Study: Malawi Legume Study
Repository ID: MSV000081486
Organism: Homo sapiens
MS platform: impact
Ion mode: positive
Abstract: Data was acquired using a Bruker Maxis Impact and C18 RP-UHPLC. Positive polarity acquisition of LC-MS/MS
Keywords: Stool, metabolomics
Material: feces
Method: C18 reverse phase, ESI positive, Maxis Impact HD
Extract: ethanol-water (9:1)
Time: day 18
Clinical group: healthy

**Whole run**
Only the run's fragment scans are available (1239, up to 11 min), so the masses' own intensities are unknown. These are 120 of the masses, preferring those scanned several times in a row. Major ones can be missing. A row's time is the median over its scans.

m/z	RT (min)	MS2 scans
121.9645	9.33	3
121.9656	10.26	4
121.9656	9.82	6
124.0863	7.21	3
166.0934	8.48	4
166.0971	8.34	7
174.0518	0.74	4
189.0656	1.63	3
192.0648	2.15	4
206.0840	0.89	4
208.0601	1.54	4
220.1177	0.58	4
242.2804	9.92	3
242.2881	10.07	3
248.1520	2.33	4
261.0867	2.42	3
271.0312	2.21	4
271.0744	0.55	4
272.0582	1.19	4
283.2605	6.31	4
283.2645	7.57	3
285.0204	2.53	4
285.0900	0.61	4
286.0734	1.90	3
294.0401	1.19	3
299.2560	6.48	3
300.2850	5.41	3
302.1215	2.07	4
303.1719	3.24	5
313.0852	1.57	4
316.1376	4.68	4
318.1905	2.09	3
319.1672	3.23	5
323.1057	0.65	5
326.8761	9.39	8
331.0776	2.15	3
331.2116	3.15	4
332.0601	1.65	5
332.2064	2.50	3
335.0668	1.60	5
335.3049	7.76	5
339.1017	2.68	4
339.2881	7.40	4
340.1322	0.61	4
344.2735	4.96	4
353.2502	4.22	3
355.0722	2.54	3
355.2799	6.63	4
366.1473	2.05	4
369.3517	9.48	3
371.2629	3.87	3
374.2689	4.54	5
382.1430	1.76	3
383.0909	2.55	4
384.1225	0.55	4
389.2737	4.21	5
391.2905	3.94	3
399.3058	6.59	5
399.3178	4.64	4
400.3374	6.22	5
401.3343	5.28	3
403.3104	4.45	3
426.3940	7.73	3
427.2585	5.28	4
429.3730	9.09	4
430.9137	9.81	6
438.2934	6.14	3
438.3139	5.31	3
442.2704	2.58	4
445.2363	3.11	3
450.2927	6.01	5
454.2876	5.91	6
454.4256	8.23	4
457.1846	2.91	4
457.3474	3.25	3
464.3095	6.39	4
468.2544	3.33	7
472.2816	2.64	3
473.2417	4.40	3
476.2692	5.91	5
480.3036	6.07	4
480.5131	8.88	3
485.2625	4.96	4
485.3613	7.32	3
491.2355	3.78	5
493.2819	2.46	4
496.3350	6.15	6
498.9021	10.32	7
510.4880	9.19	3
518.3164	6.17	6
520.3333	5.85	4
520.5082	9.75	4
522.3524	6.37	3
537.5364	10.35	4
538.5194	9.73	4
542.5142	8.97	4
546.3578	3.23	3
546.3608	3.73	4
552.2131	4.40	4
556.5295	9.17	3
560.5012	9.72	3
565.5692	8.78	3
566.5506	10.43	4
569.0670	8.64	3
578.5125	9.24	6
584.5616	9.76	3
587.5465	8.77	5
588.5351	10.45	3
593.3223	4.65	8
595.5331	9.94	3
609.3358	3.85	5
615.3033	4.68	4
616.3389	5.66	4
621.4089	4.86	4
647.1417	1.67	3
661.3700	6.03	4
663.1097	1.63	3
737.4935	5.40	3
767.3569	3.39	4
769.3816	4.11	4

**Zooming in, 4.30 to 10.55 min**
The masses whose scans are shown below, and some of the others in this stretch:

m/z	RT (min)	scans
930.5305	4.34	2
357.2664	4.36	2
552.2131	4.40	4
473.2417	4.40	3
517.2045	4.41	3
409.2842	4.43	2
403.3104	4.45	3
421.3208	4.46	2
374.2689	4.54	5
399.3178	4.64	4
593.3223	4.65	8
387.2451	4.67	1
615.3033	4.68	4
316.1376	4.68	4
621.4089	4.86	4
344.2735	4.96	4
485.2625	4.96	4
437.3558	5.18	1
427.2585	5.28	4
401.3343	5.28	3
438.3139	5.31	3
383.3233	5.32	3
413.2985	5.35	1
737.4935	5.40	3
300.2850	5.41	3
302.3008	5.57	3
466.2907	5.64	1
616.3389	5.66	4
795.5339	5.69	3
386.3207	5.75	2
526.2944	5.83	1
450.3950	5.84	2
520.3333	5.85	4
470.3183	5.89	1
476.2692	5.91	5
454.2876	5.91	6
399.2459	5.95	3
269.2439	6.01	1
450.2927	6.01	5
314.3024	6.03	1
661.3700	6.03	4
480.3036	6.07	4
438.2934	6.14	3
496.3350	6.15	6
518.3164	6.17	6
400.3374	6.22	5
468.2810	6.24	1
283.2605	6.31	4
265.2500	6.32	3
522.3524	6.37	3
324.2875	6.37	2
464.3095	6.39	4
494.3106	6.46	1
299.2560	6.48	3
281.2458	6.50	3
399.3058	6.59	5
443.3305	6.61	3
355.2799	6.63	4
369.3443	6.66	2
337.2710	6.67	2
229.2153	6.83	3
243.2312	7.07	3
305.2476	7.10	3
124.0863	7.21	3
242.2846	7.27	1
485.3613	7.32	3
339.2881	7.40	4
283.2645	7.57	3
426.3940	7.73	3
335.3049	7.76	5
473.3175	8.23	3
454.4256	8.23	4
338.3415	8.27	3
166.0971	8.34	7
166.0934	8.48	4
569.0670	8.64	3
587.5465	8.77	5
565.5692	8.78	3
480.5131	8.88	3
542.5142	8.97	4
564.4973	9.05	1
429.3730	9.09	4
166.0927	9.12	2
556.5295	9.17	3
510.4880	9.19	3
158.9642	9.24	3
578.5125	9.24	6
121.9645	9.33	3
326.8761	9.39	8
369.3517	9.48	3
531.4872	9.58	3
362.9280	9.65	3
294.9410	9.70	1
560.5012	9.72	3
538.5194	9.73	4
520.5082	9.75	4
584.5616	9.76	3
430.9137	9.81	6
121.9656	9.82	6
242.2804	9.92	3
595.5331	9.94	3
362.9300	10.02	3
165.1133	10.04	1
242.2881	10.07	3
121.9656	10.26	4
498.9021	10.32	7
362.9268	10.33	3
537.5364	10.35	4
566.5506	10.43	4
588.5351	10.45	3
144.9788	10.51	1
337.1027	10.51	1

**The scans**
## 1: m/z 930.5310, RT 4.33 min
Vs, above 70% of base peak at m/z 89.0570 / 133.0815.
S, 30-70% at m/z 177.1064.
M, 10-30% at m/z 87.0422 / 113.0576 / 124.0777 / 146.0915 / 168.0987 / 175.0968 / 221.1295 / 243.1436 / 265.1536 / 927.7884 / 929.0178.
Small ions: 146.0915 C5H12N3O2+.

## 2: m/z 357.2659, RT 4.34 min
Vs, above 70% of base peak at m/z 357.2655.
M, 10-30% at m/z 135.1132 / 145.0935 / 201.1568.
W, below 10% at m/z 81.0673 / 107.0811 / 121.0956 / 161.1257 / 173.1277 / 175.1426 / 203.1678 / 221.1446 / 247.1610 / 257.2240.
Small ions: 107.0811 C3H11N2O2+.

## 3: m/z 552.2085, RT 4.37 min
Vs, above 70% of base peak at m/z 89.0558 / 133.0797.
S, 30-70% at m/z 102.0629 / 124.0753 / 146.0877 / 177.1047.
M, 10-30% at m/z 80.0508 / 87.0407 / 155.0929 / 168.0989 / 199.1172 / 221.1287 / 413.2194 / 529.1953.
Ion formula probably C26H34NO12+. Another ion of the same compound would help confirm this. Some main peaks are unassigned, so the spectrum may be mixed.

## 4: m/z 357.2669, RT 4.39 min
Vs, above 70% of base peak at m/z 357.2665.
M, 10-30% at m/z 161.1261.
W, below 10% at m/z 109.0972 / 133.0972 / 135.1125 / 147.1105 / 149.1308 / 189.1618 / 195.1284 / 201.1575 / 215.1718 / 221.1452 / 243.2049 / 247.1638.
Small ions: 135.1125 C5H15N2O2+.

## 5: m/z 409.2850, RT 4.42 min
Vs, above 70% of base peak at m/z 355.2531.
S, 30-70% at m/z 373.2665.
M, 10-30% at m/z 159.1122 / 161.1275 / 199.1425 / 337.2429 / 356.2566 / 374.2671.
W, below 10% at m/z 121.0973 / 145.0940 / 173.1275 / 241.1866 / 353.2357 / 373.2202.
Mass differences fit 3 H2O to 355.2531.

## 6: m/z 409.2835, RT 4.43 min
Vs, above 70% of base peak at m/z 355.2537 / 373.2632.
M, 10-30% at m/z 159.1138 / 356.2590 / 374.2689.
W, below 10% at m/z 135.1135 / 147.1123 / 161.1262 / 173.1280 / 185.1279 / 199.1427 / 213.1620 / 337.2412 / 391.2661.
Mass differences fit 2 H2O to 373.2632, 3 H2O to 355.2537. Small ions: 147.1123 C6H15N2O2+.

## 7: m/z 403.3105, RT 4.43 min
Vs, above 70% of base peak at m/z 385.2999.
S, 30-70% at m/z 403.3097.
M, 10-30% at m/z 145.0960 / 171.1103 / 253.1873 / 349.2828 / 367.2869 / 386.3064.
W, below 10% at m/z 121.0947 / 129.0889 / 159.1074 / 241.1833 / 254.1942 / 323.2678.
Mass differences fit H2O to 385.2999. Small ions: 145.0960 C6H13N2O2+.

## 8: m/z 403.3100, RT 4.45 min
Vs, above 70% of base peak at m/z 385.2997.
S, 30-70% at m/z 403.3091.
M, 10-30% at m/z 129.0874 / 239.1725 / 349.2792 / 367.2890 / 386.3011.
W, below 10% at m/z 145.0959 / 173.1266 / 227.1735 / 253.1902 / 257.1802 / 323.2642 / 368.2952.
Mass differences fit H2O to 385.2997, 2 H2O to 367.2890, 3 H2O to 349.2792.

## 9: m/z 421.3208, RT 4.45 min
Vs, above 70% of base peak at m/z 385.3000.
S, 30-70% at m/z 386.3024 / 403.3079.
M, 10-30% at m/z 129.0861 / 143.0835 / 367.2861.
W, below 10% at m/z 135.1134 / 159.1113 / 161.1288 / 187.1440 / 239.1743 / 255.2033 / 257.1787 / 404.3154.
Mass differences fit H2O to 403.3079, 2 H2O to 385.3000.

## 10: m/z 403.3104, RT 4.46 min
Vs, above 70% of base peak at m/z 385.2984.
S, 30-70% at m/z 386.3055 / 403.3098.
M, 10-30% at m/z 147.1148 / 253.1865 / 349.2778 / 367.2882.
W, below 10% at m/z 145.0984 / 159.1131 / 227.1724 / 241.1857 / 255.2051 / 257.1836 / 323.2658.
Mass differences fit H2O to 385.2984, 2 H2O to 367.2882, 3 H2O to 349.2778.

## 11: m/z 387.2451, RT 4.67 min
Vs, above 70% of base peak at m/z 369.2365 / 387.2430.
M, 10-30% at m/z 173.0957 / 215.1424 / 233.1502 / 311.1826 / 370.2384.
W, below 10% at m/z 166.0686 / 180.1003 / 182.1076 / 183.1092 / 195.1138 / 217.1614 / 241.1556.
Mass differences fit H2O to 369.2365.

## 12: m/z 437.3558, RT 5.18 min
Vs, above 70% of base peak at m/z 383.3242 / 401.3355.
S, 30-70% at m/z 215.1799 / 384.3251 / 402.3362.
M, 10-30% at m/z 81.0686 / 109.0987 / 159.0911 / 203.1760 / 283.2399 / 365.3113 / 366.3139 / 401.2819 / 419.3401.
Mass differences fit 2 H2O to 401.3355, 3 H2O to 383.3242.

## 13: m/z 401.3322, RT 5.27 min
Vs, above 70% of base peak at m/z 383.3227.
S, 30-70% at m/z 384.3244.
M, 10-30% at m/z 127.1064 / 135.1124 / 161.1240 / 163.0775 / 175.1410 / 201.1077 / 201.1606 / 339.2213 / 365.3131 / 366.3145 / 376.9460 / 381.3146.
Mass differences fit H2O to 383.3227, 2 H2O to 365.3131. Small ions: 135.1124 C5H15N2O2+.

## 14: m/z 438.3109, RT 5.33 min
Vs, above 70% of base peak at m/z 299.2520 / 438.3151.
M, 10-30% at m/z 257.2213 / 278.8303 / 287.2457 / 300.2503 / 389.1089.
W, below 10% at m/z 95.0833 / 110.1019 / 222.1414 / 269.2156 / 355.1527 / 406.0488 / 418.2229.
No confident match or formula.

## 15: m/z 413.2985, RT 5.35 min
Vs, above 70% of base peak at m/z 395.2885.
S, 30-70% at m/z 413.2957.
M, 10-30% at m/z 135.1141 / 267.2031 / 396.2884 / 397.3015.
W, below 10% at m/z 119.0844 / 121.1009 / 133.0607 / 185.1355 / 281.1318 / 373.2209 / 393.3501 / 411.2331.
Mass differences fit H2O to 395.2885. Formula candidates: C22H41N2O5+ 0.52. The first would be C22H40N2O5 as [M+H]+. Assuming C22H41N2O5+: assigned ions: 395.2885 C22H39N2O4+, 135.1141 C5H15N2O2+, 133.0607 C4H9N2O3+, 121.1009 C9H13+, 119.0844 C9H11+.

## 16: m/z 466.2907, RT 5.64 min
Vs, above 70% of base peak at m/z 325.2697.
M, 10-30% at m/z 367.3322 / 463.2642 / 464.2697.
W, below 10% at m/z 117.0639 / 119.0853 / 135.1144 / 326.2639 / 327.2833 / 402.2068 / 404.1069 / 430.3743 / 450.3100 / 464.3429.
Ion formula probably C22H45NO7P+.

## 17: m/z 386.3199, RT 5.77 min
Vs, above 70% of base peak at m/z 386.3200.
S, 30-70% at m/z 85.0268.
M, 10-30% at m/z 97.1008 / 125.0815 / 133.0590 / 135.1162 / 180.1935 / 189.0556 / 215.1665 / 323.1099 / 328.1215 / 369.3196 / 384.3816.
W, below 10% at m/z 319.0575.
Small ions: 97.1008 C7H13+.

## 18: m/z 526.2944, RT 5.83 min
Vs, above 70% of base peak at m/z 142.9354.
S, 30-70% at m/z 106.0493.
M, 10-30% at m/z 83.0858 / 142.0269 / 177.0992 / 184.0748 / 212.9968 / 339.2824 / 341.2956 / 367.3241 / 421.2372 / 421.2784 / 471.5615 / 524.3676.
Small ions: 106.0493 C3H8NO3+, 83.0858 C6H11+.

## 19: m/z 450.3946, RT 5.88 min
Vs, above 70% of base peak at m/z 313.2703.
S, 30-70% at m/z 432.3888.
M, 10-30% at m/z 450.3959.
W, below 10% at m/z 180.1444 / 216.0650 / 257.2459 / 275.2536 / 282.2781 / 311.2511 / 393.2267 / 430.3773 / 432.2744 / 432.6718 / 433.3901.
Ion formula probably C28H52NO3+. Some main peaks are unassigned, so the spectrum may be mixed.

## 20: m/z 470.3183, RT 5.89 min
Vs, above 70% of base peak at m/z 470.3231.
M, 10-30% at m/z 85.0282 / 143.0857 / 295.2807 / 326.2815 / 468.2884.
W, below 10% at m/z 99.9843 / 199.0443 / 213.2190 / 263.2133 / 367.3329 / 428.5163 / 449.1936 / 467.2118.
Small ions: 143.0857 C11H11+, 85.0282 C4H5O2+.

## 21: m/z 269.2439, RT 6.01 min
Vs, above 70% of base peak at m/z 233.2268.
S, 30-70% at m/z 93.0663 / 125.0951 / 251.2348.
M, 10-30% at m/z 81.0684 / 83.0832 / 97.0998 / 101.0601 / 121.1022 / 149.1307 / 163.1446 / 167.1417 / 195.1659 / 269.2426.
No confident match or formula.

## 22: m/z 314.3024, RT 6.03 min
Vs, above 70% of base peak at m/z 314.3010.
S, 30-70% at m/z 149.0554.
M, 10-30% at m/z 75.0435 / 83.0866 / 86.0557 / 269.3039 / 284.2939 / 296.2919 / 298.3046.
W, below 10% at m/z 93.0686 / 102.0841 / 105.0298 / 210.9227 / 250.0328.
Mass differences fit H2O to 296.2919. Small ions: 83.0866 C6H11+, 75.0435 C3H7O2+.

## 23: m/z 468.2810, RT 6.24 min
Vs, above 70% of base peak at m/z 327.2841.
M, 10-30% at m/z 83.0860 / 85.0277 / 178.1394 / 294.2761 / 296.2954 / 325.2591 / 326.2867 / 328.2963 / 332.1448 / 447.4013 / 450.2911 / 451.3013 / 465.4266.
Small ions: 83.0860 C6H11+.

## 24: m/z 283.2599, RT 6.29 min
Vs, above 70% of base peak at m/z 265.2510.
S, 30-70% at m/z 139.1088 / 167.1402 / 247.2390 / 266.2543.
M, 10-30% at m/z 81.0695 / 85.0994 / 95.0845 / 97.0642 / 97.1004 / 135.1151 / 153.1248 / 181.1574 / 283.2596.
Mass differences fit 2 H2O to 247.2390.

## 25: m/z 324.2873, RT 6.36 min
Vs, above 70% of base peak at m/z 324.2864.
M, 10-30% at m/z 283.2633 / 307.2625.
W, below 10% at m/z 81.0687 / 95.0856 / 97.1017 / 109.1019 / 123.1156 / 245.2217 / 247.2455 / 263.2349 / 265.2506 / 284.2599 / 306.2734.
Mass differences fit NH3 to 307.2625. Small ions: 109.1019 C8H13+, 97.1017 C7H13+, 95.0856 C7H11+. Formula candidates: C18H39NNaO2+ 0.29.

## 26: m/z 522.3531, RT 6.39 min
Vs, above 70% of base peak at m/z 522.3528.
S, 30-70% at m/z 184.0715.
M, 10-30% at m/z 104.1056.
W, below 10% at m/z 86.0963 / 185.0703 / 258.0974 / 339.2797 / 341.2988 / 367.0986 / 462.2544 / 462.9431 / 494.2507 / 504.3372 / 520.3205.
lysophosphatidylcholine; LPC 18:1; C26H52NO7P; [M+H]+.
Peak formulas, by exact mass: m/z 522.3528 precursor; m/z 86.0963 C5H12N+

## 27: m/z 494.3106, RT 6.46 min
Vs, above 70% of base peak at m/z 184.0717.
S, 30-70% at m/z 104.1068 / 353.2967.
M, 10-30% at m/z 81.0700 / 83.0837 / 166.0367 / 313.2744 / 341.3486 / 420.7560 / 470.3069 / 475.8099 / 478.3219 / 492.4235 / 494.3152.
Small ions: 104.1068 C5H14NO+, 81.0700 C6H9+. Commonly read as 104.1068 (choline), though other structures fit.

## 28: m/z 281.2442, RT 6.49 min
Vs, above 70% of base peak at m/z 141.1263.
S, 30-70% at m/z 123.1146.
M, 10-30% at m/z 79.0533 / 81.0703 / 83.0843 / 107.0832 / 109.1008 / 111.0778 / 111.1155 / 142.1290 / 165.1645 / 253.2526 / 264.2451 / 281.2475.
Possibly a dimer of the ion at 141.1263. Small ions: 83.0843 C6H11+, 81.0703 C6H9+.

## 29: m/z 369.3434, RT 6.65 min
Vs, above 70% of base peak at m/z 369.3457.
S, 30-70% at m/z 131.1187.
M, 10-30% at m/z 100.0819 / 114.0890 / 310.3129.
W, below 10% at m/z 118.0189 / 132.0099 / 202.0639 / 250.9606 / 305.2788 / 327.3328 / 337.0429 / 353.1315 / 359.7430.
Mass differences fit C2H2O to 327.3328. Small ions: 131.1187 C6H15N2O+.

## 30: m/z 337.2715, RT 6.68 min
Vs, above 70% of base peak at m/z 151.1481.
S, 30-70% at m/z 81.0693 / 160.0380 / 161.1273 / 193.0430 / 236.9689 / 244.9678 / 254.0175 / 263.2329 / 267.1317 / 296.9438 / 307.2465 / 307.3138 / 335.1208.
Ion formula probably C21H37O3+. This scan alone may not settle the call.

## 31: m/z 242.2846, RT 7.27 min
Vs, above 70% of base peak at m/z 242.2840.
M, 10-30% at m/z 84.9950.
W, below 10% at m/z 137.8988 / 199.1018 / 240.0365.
Ion formula C16H36N+; adduct and structure open.

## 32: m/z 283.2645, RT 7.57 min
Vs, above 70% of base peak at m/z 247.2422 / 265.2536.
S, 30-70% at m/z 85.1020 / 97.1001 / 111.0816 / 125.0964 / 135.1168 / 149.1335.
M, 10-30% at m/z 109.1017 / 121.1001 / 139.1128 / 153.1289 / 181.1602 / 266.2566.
Ion formula C18H35O2+; adduct and structure open. Estimated probability 1.00.
Peak formulas, by exact mass: m/z 265.2536 C18H33O+ loss of H2O; m/z 247.2422 C18H31+ loss of 2 H2O; m/z 181.1602 C12H21O+ loss of C6H14O; m/z 149.1335 C11H17+; m/z 139.1128 C9H15O+ loss of C9H20O; m/z 135.1168 C10H15+; m/z 125.0964 C8H13O+ loss of C10H22O; m/z 121.1001 C9H13+; m/z 111.0816 C7H11O+ loss of C11H24O; m/z 109.1017 C8H13+ loss of C10H22O2; m/z 97.1001 C7H13+ loss of C11H22O2; m/z 85.1020 C6H13+ loss of C12H22O2

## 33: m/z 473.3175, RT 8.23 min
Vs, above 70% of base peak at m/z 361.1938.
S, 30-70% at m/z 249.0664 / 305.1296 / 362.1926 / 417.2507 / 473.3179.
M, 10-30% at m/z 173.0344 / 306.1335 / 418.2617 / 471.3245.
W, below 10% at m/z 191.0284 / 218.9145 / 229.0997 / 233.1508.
Likely formula C29H45O3P ([M+H]+, ion C29H46O3P+). Estimated probability 0.91. Likely class: Benzene and substituted derivatives.
Structure candidates for C29H45O3P [M+H]+, most likely first: CC(C)(C)c1ccc(OP(C)(=O)Oc2ccc(C(C)(C)C)cc2C(C)(C)C)c(C(C)(C)C)c1, p=0.25; bis(2,4-ditert-butylphenyl) methyl phosphite, COP(Oc1ccc(C(C)(C)C)cc1C(C)(C)C)Oc1ccc(C(C)(C)C)cc1C(C)(C)C, p=0.14; Cc1cc(C(C)(C)C)c(OP(O)Oc2ccc(C(C)(C)C)cc2C(C)(C)C)c(C(C)(C)C)c1, p=0.11; not listed, p=0.50
Peak formulas, by exact mass: m/z 473.3179 precursor; m/z 361.1938 C21H30O3P+ loss of C8H16; m/z 305.1296 C17H22O3P+ loss of C12H24; m/z 249.0664 C13H14O3P+

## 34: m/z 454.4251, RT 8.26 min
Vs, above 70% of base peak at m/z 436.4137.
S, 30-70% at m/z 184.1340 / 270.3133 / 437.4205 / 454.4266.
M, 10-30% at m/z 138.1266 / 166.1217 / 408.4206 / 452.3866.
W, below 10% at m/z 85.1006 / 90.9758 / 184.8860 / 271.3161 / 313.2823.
Tentatively 10-(octadecylamino)-10-oxodecanoic acid, CCCCCCCCCCCCCCCCCCNC(=O)CCCCCCCCC(=O)O or a related isomer (C28H55NO3, [M+H]+). Estimated probability 0.63. Likely class: Fatty Acyls.
Peak formulas, by exact mass: m/z 454.4266 precursor; m/z 436.4137 C28H54NO2+ loss of H2O; m/z 408.4206 C27H54NO+ loss of CH2O2; m/z 184.1340 C10H18NO2+; m/z 166.1217 C10H16NO+; m/z 138.1266 C9H16N+; m/z 85.1006 C6H13+

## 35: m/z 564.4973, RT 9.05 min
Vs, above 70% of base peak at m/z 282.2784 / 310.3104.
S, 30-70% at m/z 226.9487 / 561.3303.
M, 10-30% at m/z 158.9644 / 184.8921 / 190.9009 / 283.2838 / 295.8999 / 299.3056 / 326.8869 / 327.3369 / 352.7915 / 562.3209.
Ion formula probably C33H67NNaO4+. Another ion of the same compound would help confirm this.

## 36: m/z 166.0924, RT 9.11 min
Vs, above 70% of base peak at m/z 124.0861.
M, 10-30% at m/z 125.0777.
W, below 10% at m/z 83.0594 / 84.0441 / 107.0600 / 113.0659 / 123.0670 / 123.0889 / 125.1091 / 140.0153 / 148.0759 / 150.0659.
No annotation.

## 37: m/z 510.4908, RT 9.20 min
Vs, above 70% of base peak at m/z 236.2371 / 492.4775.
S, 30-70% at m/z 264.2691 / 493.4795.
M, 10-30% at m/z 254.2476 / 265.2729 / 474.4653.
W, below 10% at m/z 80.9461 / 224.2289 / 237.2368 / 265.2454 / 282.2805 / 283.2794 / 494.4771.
Fragments are those of a ceramide. Mass fits Cer 32:1;O2, C32H63NO3, as [M+H]+.
Peak formulas, by exact mass: m/z 492.4775 C32H62NO2+ loss of H2O; m/z 474.4653 C32H60NO+ loss of 2 H2O; m/z 282.2805 C18H36NO+; m/z 264.2691 C18H34N+; m/z 254.2476 C16H32NO+; m/z 236.2371 C16H30N+

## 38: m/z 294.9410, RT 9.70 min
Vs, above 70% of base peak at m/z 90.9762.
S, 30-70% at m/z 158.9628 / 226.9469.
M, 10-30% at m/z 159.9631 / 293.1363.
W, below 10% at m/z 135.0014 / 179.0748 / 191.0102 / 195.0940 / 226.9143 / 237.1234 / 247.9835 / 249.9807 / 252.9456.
Reads as salt cluster ion. Estimated probability 0.80.

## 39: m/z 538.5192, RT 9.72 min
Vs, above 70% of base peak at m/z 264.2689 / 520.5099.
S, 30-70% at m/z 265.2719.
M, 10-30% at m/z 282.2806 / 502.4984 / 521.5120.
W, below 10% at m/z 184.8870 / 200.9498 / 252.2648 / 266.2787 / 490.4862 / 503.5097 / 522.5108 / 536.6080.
Cer 18:1;O2/16:0, C34H67NO3, [M+H]+; ceramide by its class-specific fragments.
Peak formulas, by exact mass: m/z 520.5099 C34H66NO2+ loss of H2O; m/z 502.4984 C34H64NO+ loss of 2 H2O; m/z 282.2806 C18H36NO+; m/z 264.2689 C18H34N+

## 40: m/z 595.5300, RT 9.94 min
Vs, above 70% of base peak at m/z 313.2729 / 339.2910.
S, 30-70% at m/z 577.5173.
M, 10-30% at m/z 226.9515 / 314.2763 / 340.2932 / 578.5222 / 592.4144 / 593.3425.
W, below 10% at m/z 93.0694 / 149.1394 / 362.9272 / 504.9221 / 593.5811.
Ion formula probably C37H71O5+.
Peak formulas, by exact mass: m/z 577.5173 C37H69O4+ loss of H2O; m/z 339.2910 C21H39O3+; m/z 313.2729 C19H37O3+; m/z 93.0694 C7H9+

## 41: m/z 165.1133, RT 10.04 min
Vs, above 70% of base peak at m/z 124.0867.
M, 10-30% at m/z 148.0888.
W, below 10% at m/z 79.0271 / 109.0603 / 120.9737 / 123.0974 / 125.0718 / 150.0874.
Formula candidates: C8H13N4+ 0.59. The first would be C8H12N4 as [M+H]+.

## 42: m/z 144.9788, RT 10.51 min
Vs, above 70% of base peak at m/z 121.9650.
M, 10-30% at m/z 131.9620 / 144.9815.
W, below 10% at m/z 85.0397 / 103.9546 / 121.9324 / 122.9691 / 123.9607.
Reads as inorganic or metal-containing ion. Estimated probability 0.80.

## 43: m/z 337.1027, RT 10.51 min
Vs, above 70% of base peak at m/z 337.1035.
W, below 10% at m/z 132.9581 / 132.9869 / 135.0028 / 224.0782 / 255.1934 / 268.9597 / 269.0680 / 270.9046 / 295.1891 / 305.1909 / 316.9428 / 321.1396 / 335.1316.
Ion formula probably C18H18NaO5+. This scan alone may not settle the call.

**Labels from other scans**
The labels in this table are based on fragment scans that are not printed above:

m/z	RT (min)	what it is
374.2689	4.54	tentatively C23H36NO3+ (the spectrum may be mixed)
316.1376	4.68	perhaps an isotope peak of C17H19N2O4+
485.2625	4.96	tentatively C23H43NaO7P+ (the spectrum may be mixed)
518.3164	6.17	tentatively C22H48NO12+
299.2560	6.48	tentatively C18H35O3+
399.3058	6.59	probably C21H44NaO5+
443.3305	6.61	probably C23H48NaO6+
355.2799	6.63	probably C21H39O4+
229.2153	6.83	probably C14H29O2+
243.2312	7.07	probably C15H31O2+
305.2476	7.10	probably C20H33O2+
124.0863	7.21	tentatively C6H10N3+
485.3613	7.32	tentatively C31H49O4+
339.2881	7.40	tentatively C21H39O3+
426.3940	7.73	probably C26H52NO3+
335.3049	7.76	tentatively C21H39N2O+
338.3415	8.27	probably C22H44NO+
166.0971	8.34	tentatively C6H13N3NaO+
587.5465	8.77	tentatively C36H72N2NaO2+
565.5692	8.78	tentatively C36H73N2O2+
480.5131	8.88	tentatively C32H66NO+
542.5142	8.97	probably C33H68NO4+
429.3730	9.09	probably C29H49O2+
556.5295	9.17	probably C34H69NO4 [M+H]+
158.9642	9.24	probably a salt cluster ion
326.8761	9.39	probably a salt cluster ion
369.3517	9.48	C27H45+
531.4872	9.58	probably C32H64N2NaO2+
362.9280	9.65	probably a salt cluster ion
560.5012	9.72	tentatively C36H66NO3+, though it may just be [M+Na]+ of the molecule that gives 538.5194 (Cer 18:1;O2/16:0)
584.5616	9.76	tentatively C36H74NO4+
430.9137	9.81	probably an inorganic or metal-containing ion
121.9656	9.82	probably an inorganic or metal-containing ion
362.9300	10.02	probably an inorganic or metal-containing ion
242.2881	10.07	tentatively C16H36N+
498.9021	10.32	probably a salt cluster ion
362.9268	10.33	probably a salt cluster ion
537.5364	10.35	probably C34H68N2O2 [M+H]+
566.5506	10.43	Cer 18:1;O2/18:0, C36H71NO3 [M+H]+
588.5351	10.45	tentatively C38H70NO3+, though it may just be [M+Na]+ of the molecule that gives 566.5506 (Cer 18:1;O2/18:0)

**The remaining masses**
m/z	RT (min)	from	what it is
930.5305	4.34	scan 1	no label
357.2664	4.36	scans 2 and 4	no label
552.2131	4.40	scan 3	tentatively C26H34NO12+ (the spectrum may be mixed)
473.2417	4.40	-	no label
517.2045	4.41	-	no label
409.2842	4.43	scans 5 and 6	no label
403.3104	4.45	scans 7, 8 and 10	no label
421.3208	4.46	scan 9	no label
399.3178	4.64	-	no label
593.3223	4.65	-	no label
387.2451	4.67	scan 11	no label
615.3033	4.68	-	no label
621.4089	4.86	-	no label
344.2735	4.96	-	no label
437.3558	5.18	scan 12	no label
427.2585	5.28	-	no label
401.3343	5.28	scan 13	no label
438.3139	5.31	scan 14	no label
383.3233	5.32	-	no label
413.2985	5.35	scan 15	no label
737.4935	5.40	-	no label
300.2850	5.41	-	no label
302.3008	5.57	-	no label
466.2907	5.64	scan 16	tentatively C22H45NO7P+
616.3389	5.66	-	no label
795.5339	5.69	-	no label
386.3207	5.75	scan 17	no label
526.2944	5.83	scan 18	no label
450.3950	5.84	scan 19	tentatively C28H52NO3+ (the spectrum may be mixed)
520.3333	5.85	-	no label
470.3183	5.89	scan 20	no label
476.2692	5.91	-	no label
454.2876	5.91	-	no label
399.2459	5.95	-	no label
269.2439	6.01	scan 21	no label
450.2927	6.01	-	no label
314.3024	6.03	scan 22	no label
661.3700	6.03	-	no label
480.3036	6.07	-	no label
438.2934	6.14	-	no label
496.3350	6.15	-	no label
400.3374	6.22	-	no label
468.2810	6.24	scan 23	no label
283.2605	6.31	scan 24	no label
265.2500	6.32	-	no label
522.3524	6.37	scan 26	LPC 18:1, C26H52NO7P [M+H]+
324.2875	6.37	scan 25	no label
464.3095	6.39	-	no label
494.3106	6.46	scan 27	no label
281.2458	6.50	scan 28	no label
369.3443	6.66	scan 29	no label
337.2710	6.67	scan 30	tentatively C21H37O3+
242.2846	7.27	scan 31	probably C16H36N+
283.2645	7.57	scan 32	C18H35O2+
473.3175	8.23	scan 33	probably C29H45O3P [M+H]+
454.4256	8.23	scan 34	tentatively 10-(octadecylamino)-10-oxodecanoic acid or an isomer, C28H55NO3 [M+H]+, usually a lab contaminant
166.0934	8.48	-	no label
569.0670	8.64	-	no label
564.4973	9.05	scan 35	tentatively C33H67NNaO4+
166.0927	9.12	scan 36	no label
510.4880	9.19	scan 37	Cer 32:1;O2, C32H63NO3 [M+H]+
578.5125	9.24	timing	probably [M+Na]+ of the molecule that gives 556.5295 (C34H69NO4)
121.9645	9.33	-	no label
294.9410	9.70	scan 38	probably a salt cluster ion
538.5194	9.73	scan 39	Cer 18:1;O2/16:0, C34H67NO3 [M+H]+
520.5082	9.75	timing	probably [M+H-H2O]+ of the molecule that gives 538.5194 (Cer 18:1;O2/16:0)
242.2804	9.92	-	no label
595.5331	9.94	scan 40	tentatively C37H71O5+
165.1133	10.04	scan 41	no label
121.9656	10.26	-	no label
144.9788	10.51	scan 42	probably an inorganic or metal-containing ion
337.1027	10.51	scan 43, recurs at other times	tentatively C18H18NaO5+ (perhaps background, or a peak's tail)

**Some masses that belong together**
- At 9.17 min, 2 masses probably come from one molecule, C34H69NO4: 556.5295 [M+H]+ and 578.5125 [M+Na]+.
- At 9.73 min, 2 masses probably come from one molecule, Cer 18:1;O2/16:0 (C34H67NO3): 538.5194 [M+H]+ and 520.5082 [M+H-H2O]+.